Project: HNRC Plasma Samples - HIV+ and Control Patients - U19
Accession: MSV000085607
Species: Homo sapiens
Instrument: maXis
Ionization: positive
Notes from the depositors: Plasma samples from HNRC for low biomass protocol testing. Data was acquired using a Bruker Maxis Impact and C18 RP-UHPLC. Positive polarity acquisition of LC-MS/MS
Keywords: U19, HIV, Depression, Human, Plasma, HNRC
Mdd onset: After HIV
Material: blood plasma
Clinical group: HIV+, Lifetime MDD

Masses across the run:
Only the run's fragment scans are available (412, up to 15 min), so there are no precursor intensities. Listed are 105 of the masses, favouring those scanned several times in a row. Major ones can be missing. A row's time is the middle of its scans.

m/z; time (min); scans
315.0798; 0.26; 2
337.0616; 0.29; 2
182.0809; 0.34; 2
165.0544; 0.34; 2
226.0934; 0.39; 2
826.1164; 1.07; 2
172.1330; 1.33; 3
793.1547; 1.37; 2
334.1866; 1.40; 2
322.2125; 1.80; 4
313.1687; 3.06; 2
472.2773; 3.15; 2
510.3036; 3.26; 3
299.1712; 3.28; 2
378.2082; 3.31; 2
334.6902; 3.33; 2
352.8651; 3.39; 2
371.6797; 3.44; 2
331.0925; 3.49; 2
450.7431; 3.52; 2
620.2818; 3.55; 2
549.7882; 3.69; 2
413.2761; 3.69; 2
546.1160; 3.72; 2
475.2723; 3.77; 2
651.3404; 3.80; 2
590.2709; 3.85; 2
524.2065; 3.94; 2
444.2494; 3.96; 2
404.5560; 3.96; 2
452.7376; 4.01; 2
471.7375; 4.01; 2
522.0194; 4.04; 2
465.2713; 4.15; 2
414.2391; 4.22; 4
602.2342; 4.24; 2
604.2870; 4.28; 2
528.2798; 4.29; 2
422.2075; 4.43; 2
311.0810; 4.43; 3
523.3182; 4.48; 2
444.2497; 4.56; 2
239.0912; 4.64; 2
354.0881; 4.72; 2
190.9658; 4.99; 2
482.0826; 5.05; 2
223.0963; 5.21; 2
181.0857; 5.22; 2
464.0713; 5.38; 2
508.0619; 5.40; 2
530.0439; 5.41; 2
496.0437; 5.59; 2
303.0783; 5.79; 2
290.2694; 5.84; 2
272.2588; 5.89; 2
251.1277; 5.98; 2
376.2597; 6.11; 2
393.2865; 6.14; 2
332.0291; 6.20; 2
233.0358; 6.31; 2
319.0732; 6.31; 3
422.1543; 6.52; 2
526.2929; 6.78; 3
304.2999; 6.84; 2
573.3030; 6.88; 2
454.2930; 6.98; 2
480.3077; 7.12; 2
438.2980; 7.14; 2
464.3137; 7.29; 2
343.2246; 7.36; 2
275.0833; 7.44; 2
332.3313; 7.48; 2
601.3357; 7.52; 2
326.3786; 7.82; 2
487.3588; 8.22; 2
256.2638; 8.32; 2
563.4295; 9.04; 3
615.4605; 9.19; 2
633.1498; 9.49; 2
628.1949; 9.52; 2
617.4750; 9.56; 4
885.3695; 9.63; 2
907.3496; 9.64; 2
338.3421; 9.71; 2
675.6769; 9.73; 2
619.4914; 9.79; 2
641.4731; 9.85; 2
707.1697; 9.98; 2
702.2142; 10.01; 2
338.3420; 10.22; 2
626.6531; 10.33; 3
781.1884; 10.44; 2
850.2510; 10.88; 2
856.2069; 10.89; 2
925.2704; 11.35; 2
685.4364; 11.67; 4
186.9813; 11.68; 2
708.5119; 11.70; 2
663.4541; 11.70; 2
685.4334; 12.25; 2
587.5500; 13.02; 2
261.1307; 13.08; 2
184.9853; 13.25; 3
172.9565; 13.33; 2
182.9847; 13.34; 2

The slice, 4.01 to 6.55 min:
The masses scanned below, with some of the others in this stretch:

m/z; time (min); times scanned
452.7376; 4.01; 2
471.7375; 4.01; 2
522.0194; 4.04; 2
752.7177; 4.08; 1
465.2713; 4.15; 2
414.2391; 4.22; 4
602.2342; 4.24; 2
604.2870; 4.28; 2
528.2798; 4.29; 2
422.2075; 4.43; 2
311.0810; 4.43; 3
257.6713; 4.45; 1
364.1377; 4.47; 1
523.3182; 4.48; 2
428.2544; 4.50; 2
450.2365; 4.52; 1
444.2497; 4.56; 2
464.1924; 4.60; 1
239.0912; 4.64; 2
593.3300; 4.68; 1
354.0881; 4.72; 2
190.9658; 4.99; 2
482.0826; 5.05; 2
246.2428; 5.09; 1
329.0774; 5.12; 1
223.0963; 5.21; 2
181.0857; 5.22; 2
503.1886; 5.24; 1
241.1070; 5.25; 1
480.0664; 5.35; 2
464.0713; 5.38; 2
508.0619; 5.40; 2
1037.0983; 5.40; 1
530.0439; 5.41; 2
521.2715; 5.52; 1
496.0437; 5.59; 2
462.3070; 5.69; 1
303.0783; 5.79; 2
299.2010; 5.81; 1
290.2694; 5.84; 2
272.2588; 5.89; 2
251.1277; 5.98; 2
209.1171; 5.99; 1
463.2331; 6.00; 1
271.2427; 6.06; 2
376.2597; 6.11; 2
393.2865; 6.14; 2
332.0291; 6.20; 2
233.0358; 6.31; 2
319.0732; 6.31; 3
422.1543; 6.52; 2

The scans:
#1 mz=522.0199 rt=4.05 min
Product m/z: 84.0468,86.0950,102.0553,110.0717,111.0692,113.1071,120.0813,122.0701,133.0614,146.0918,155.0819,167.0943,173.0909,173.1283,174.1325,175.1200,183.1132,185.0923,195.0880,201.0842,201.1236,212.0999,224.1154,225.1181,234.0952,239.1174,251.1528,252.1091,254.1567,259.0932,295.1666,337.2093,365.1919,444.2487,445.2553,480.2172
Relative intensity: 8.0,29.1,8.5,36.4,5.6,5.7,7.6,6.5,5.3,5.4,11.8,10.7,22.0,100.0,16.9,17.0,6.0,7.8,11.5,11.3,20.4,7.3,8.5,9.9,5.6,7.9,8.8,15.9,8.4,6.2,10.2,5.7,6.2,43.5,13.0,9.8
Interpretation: Small ions: 173.1283 C8H17N2O2+, 173.0909 C7H13N2O3+, 146.0918 C5H12N3O2+, 120.0813 C8H10N+, 113.1071 C6H13N2+, 102.0553 C4H8NO2+. No confident formula. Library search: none.

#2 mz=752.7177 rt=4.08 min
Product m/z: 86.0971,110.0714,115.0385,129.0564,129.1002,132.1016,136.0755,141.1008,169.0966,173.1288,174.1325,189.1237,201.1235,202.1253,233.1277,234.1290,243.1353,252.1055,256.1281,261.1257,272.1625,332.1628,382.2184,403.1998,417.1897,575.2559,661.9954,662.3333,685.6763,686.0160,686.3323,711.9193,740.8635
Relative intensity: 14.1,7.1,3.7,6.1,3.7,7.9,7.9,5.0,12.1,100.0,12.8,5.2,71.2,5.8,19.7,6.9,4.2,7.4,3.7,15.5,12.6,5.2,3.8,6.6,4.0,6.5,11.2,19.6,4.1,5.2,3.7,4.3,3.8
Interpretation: Small ions: 136.0755 C8H10NO+, 132.1016 C6H14NO2+. No confident formula. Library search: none.

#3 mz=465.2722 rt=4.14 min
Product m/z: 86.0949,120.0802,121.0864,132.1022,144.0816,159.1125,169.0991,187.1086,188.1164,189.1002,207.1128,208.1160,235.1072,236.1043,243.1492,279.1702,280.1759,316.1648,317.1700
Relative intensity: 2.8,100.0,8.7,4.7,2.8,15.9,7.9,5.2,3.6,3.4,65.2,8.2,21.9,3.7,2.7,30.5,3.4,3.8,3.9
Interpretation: C23H37N4O6+; most likely C23H36N4O6 as [M+H]+. No structure assigned. Confidence 1.00.
Peaks: m/z 120.0802 C8H10N+ | m/z 132.1022 C6H14NO2+ | m/z 159.1125 C7H15N2O2+ | m/z 207.1128 C11H15N2O2+ | m/z 235.1072 C12H15N2O3+ | m/z 279.1702 C15H23N2O3+
Ranked candidates for C23H36N4O6 [M+H]+: CC(C)CC(NC(=O)C(Cc1ccccc1)NC(=O)C(CO)NC(=O)C(N)C(C)C)C(=O)O (in silico) 11% | CCC(C)C(NC(=O)C(Cc1ccccc1)NC(=O)C(CO)NC(=O)C(N)C(C)C)C(=O)O (in silico) 5% | not listed 84%

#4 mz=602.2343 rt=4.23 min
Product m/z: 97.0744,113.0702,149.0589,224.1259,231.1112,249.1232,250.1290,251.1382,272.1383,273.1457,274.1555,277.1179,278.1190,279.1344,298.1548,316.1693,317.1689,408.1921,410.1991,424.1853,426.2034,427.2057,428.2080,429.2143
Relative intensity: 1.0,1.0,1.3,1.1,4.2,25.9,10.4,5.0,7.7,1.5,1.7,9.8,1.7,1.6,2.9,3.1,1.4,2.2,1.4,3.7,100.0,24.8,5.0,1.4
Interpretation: Neutral losses: C6H8O6 to 426.2034. Ranked ion formulas (unconfirmed): C29H36N3O11+, score 0.13. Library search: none.

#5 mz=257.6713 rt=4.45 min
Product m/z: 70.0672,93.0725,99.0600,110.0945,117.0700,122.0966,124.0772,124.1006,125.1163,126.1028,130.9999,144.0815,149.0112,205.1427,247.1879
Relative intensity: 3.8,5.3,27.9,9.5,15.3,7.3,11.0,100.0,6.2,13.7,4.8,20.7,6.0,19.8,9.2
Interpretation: No confident formula. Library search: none.

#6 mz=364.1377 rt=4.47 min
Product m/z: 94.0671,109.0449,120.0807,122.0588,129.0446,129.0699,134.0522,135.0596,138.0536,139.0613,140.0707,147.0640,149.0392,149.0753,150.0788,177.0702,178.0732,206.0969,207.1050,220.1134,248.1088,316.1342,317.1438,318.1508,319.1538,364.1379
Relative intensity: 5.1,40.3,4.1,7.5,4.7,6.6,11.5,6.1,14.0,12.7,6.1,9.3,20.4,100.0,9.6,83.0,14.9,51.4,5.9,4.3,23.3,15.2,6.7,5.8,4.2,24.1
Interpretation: C19H23FNO3S+; most likely C19H22FNO3S as [M+H]+. No structure assigned. Confidence 0.85.
Peaks: m/z 94.0671 C3H9FNO+ | m/z 109.0449 C7H6F+ | m/z 120.0807 C8H10N+ | m/z 134.0522 C9H7F+• | m/z 135.0596 C9H8F+ | m/z 147.0640 C7H12FS+ | m/z 149.0753 C10H10F+ | m/z 207.1050 C9H19O3S+ | m/z 220.1134 C13H15FNO+ | m/z 316.1342 C18H19FNO3+ | m/z 318.1508 C18H21FNO3+ | m/z 364.1379 C19H23FNO3S+ (precursor)
Ranked candidates for C19H22FNO3S [M+H]+: CSC1CCN(C(C(=O)C2CC2)c2ccccc2F)CC1=CC(=O)O 34% | CSC1=C(CC(=O)O)CN(C(C(=O)C2CC2)c2ccccc2F)CC1 21% | COC(=O)C=C1CN(C(C(=O)C2CC2)c2ccccc2F)CCC1S (in silico) 4% | O=C(O)CC=C1CN(C(C(=O)C2CC2)c2ccccc2F)CCC1S 4% | not listed 37%

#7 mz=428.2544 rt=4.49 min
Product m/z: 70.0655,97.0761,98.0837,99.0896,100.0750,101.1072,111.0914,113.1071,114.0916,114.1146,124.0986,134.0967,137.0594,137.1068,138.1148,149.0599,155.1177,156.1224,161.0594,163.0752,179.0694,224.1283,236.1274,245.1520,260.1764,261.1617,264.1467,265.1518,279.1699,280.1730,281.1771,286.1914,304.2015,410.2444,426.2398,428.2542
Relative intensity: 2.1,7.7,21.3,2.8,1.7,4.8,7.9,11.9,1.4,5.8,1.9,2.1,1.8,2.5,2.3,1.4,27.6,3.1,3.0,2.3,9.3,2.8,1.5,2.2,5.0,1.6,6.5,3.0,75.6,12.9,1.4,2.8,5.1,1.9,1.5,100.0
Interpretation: Putatively Ranolazine (C24H33N3O4, [M+H]+): COc1ccccc1OCC(O)CN1CCN(CC(=O)Nc2c(C)cccc2C)CC1.
Peaks: m/z 97.0761 C5H9N2+ | m/z 101.1072 C5H13N2+ | m/z 111.0914 C6H11N2+ | m/z 113.1071 C6H13N2+ | m/z 134.0967 C9H12N+ | m/z 137.0594 C8H9O2+ from *COc1ccccc1OC | m/z 137.1068 C8H13N2+ | m/z 149.0599 C9H9O2+ | m/z 155.1177 C8H15N2O+ | m/z 161.0594 C10H9O2+ | m/z 163.0752 C10H11O2+ | m/z 179.0694 C10H11O3+ | m/z 224.1283 C12H18NO3+ | m/z 236.1274 C13H18NO3+ | m/z 279.1699 C15H23N2O3+ from *CN1CCN(CC(O)COc2ccccc2OC)CC1 | m/z 286.1914 C17H24N3O+ | m/z 304.2015 C17H26N3O2+ from *CC(O)CN1CCN(CC(=O)Nc2c(C)cccc2C)CC1 | m/z 410.2444 C24H32N3O3+ | m/z 428.2542 C24H34N3O4+ (precursor)

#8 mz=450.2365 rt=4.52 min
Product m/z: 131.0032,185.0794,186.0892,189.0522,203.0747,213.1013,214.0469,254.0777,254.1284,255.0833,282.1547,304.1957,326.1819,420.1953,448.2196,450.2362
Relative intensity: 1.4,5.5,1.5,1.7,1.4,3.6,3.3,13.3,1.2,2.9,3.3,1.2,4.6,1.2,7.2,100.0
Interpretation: Elutes with scan 7, and the two masses fit one molecule, C24H33N3O4, as [M+H]+ there and [M+Na]+ here. [M+Na]+ of C24H33N3O4, probably Ranolazine, COc1ccccc1OCC(O)CN1CCN(CC(=O)Nc2c(C)cccc2C)CC1. Confidence 0.82. Likely class: Phenol ethers.
Peaks: m/z 185.0794 C7H11N3O3+• | m/z 186.0892 C10H13NNaO+ | m/z 189.0522 C9H10NaO3+ | m/z 213.1013 C13H13N2O+ | m/z 214.0469 C10H9NNaO3+ | m/z 254.0777 C13H13NNaO3+ | m/z 254.1284 C15H16N3O+ | m/z 326.1819 C17H25N3NaO2+ | m/z 450.2362 C24H33N3NaO4+ (precursor)
Ranked candidates for C24H33N3O4 [M+Na]+: Ranolazine, COc1ccccc1OCC(O)CN1CCN(CC(=O)Nc2c(C)cccc2C)CC1 82% | COc1ccc(OCC(O)CN2CCN(CC(=O)Nc3c(C)cccc3C)CC2)cc1 3% | not listed 15%

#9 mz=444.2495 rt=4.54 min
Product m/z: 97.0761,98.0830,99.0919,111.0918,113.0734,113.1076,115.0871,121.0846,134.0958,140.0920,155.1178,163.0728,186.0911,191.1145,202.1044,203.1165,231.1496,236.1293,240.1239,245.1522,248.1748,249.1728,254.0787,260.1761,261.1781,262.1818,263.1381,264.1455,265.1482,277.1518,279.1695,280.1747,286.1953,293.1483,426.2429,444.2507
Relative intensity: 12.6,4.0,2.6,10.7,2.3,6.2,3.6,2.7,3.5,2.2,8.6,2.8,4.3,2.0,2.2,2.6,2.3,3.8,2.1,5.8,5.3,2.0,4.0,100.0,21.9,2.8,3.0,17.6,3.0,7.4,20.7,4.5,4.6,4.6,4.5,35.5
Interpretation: [M+H]+ of C24H33N3O5; a weak lead is COc1ccccc1OCC(O)C[N+]1([O-])CCN(CC(=O)Nc2c(C)cccc2C)CC1 or something close to it. Confidence 0.51.
Peaks: m/z 97.0761 C5H9N2+ | m/z 111.0918 C6H11N2+ | m/z 113.1076 C6H13N2+ | m/z 155.1178 C8H15N2O+ | m/z 186.0911 C12H12NO+ | m/z 248.1748 C14H22N3O+ | m/z 260.1761 C15H22N3O+ | m/z 264.1455 C14H20N2O3+• | m/z 279.1695 C15H23N2O3+ | m/z 293.1483 C15H21N2O4+ | m/z 444.2507 C24H34N3O5+ (precursor)
Ranked candidates for C24H33N3O5 [M+H]+: COc1ccccc1OCC(O)C[N+]1([O-])CCN(CC(=O)Nc2c(C)cccc2C)CC1 23% | COc1ccccc1OCC(O)CN1CC[N+]([O-])(CC(=O)Nc2c(C)cccc2C)CC1 3% | not listed 74%

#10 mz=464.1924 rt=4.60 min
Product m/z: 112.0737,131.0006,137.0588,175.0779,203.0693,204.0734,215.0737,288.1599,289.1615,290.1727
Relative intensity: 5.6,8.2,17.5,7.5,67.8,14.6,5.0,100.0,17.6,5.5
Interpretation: C23H30NO9+; most likely C23H29NO9 as [M+H]+. No structure assigned. Confidence 0.96.
Peaks: m/z 137.0588 C8H9O2+ | m/z 203.0693 C12H11O3+ | m/z 288.1599 C17H22NO3+
Ranked candidates for C23H29NO9 [M+H]+: COc1cc(C=CC=CC(=O)N2CCCCC2)ccc1OC1OC(C(=O)O)C(O)C(O)C1O (in silico) 21% | COc1ccc(C=CC=CC(=O)N2CCCCC2)cc1OC1OC(C(=O)O)C(O)C(O)C1O (in silico) 3% | not listed 76%

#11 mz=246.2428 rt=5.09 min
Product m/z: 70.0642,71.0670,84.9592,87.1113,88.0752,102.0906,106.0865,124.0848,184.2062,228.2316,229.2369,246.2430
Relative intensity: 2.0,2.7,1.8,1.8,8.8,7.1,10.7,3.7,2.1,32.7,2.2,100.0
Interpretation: Composition C14H32NO2+; not identified further. Confidence 1.00.
Peaks: m/z 184.2062 C12H26N+ | m/z 228.2316 C14H30NO+ | m/z 246.2430 C14H32NO2+ (precursor)

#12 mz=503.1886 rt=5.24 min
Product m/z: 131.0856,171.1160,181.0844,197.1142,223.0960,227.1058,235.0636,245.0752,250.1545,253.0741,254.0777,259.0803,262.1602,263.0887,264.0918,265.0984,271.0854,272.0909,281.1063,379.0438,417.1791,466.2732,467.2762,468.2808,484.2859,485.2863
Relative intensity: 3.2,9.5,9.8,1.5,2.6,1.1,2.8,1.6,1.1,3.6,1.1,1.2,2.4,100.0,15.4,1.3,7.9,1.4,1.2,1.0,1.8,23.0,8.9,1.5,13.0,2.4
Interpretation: Ion formula probably C24H32NaO10+. Confidence 0.79.
Peaks: m/z 171.1160 C13H15+ | m/z 263.0887 C12H16NaO5+

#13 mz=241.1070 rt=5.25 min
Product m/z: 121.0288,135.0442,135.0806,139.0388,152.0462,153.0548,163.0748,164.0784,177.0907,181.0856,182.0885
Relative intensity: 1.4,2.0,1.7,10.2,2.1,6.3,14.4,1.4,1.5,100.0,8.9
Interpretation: Tentatively CMPF, CCCc1oc(CCC(=O)O)c(C(=O)O)c1C (C12H16O5, [M+H]+). Confidence 0.68.
Peaks: m/z 139.0388 C7H7O3+ | m/z 153.0548 C8H9O3+ | m/z 163.0748 C10H11O2+ | m/z 181.0856 C10H13O3+
Ranked candidates for C12H16O5 [M+H]+: CMPF, CCCc1oc(CCC(=O)O)c(C(=O)O)c1C 68% | 3-methyl-5-carboxypropyl-2-furanpropanoic acid, Cc1cc(CCCC(=O)O)oc1CCC(=O)O 4% | not listed 28%

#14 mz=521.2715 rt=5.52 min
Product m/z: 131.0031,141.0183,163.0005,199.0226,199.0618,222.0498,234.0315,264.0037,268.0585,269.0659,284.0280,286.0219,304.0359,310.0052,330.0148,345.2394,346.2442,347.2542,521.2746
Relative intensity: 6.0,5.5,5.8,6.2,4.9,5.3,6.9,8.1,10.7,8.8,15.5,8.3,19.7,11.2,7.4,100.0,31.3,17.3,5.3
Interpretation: Ion formula probably C26H42NaO9+. Confidence 0.80.
Peaks: m/z 141.0183 C6H5O4+ | m/z 163.0005 C6H4NaO4+ | m/z 199.0226 C8H7O6+ | m/z 268.0585 C12H12O7+• | m/z 269.0659 C12H13O7+ | m/z 345.2394 C20H34NaO3+ | m/z 347.2542 C20H36NaO3+ | m/z 521.2746 C26H42NaO9+ (precursor)

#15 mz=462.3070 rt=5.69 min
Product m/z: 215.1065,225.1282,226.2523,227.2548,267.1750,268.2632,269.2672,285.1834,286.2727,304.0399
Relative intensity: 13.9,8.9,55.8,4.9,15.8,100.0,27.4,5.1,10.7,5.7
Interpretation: No confident formula. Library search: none.

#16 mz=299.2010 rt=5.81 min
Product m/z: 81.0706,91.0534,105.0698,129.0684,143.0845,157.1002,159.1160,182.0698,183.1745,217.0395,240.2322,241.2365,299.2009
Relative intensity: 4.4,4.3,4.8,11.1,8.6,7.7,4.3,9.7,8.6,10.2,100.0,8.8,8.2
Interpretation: Ion formula probably C20H27O2+. This spectrum alone may not be enough to confirm it. Some main peaks are unassigned, so the spectrum may be mixed.

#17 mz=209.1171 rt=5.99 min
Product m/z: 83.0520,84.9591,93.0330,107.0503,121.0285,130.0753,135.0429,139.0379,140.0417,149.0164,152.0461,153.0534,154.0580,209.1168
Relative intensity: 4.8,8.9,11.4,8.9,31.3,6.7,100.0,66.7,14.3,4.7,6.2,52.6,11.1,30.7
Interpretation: Ion formula probably C12H17O3+. Possibly formed in the source. Confidence 0.80.
Peaks: m/z 93.0330 C6H5O+ | m/z 121.0285 C7H5O2+ | m/z 135.0429 C8H7O2+ | m/z 139.0379 C7H7O3+ | m/z 153.0534 C8H9O3+ | m/z 209.1168 C12H17O3+ (precursor)

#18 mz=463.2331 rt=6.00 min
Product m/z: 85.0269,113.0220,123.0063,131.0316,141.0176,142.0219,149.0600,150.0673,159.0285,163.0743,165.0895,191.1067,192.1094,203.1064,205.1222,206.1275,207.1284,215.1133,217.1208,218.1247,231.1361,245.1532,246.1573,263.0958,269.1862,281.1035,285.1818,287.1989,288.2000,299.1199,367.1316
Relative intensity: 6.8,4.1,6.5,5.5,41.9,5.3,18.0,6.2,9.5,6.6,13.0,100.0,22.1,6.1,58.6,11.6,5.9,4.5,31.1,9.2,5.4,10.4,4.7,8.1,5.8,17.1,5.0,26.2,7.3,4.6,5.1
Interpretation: Composition C25H35O8+; not identified further. Confidence 0.98.
Peaks: m/z 141.0176 C6H5O4+ | m/z 149.0600 C9H9O2+ | m/z 159.0285 C6H7O5+ | m/z 163.0743 C10H11O2+ | m/z 191.1067 C12H15O2+ | m/z 203.1064 C13H15O2+ | m/z 205.1222 C13H17O2+ | m/z 245.1532 C16H21O2+ | m/z 287.1989 C19H27O2+

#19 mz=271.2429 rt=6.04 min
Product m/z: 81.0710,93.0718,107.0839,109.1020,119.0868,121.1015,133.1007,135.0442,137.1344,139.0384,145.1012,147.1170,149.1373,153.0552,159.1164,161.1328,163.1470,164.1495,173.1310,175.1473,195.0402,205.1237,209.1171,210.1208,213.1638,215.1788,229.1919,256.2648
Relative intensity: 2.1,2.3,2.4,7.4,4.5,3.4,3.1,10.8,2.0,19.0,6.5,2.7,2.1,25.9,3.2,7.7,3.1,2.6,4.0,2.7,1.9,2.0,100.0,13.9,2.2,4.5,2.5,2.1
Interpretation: Small ions: 161.1328 C12H17+, 145.1012 C11H13+. No confident formula. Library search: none.

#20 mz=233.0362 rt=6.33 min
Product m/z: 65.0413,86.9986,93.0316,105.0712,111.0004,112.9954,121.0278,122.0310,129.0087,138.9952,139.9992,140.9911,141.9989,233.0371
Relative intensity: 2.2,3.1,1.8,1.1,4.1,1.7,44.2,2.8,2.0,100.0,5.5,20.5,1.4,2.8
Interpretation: C13H10ClO2+; most likely C13H9ClO2 as [M+H]+. No structure assigned. This spectrum alone may not be enough to confirm it. Confidence 0.70.
Peaks: m/z 111.0004 C6H4Cl+ | m/z 121.0278 C7H5O2+ | m/z 138.9952 C7H4ClO+ | m/z 233.0371 C13H10ClO2+ (precursor)

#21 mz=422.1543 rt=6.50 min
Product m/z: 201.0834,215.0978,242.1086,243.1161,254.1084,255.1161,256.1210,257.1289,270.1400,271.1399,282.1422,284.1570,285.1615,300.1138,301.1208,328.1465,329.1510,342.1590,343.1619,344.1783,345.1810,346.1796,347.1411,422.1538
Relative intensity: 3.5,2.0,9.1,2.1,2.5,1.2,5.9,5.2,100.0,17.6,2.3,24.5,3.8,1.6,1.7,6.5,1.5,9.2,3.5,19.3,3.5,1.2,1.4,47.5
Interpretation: [M+H]+ of C20H24FN3O4S; a weak lead is CC(C)c1nc(N(C)S(C)(=O)=O)nc(-c2ccc(F)cc2)c1C=CC1OCCO1 or something close to it. Confidence 0.52.
Peaks: m/z 242.1086 C14H13FN3+ | m/z 270.1400 C16H17FN3+ | m/z 271.1399 C14H22FNOS+• | m/z 284.1570 C19H21FO+• | m/z 342.1590 C19H21FN3O2+ | m/z 422.1538 C20H25FN3O4S+ (precursor)

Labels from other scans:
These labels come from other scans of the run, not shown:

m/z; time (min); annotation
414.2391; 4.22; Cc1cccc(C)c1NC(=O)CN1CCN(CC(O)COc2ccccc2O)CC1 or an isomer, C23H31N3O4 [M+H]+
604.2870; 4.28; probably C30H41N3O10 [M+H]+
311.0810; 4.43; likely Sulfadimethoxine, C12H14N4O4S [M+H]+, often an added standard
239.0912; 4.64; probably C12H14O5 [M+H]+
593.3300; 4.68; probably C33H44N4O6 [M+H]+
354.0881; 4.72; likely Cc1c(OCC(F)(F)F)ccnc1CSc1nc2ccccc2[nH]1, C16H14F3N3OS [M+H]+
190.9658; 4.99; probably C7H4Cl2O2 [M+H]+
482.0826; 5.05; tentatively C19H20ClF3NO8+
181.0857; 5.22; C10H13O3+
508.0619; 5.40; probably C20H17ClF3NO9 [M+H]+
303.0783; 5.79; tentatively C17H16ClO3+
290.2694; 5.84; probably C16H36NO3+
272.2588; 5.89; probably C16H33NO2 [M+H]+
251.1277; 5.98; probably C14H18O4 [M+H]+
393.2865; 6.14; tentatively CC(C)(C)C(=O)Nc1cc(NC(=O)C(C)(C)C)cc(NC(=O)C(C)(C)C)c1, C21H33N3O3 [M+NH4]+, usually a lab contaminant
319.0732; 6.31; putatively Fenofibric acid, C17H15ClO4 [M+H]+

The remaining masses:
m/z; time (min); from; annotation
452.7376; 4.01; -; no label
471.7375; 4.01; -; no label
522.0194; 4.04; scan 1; no label
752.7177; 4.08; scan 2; no label
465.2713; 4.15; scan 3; probably C23H36N4O6 [M+H]+
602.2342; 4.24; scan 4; no label
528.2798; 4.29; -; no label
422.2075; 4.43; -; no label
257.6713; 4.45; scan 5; no label
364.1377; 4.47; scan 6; probably C19H22FNO3S [M+H]+
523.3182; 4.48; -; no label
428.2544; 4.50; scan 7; putatively Ranolazine, C24H33N3O4 [M+H]+
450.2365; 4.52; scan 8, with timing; probably [M+Na]+ of the molecule that gives 428.2544 (putatively Ranolazine)
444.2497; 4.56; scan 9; tentatively COc1ccccc1OCC(O)C[N+]1([O-])CCN(CC(=O)Nc2c(C)cccc2C)CC1 or an isomer, C24H33N3O5 [M+H]+
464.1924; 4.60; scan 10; probably C23H29NO9 [M+H]+
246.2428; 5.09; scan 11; C14H32NO2+
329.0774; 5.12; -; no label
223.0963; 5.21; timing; probably [M+H-H2O]+ of the molecule that gives 241.1070 (tentatively CMPF)
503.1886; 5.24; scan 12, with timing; probably [2M+Na]+ of the molecule that gives 241.1070 (tentatively CMPF)
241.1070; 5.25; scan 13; tentatively CMPF, C12H16O5 [M+H]+
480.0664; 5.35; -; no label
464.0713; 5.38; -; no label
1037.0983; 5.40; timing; probably [2M+Na]+ of the molecule that gives 508.0619 (C20H17ClF3NO9)
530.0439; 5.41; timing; probably [M+Na]+ of the molecule that gives 508.0619 (C20H17ClF3NO9)
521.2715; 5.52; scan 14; tentatively C26H42NaO9+
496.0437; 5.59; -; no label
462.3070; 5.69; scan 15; no label
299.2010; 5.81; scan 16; tentatively C20H27O2+ (the spectrum may be mixed)
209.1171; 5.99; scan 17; tentatively C12H17O3+
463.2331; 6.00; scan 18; C25H35O8+
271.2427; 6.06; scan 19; no label
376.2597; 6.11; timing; probably [M+H]+ of the molecule that gives 393.2865 (C21H33N3O3), usually a lab contaminant
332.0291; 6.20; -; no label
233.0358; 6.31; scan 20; probably C13H9ClO2 [M+H]+
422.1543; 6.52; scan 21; tentatively CC(C)c1nc(N(C)S(C)(=O)=O)nc(-c2ccc(F)cc2)c1C=CC1OCCO1 or an isomer, C20H24FN3O4S [M+H]+

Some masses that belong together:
- At 4.50 min, 2 masses probably come from one molecule, putatively Ranolazine (C24H33N3O4): 428.2544 [M+H]+ and 450.2365 [M+Na]+.
- At 5.25 min, 3 masses probably come from one molecule, tentatively CMPF (C12H16O5): 241.1070 [M+H]+, 223.0963 [M+H-H2O]+ and 503.1886 [2M+Na]+.
- At 5.40 min, 3 masses probably come from one molecule, C20H17ClF3NO9: 508.0619 [M+H]+, 530.0439 [M+Na]+ and 1037.0983 [2M+Na]+.
- At 6.14 min, 2 masses probably come from one molecule, tentatively CC(C)(C)C(=O)Nc1cc(NC(=O)C(C)(C)C)cc(NC(=O)C(C)(C)C)c1 (C21H33N3O3), usually a lab contaminant: 393.2865 [M+NH4]+ and 376.2597 [M+H]+.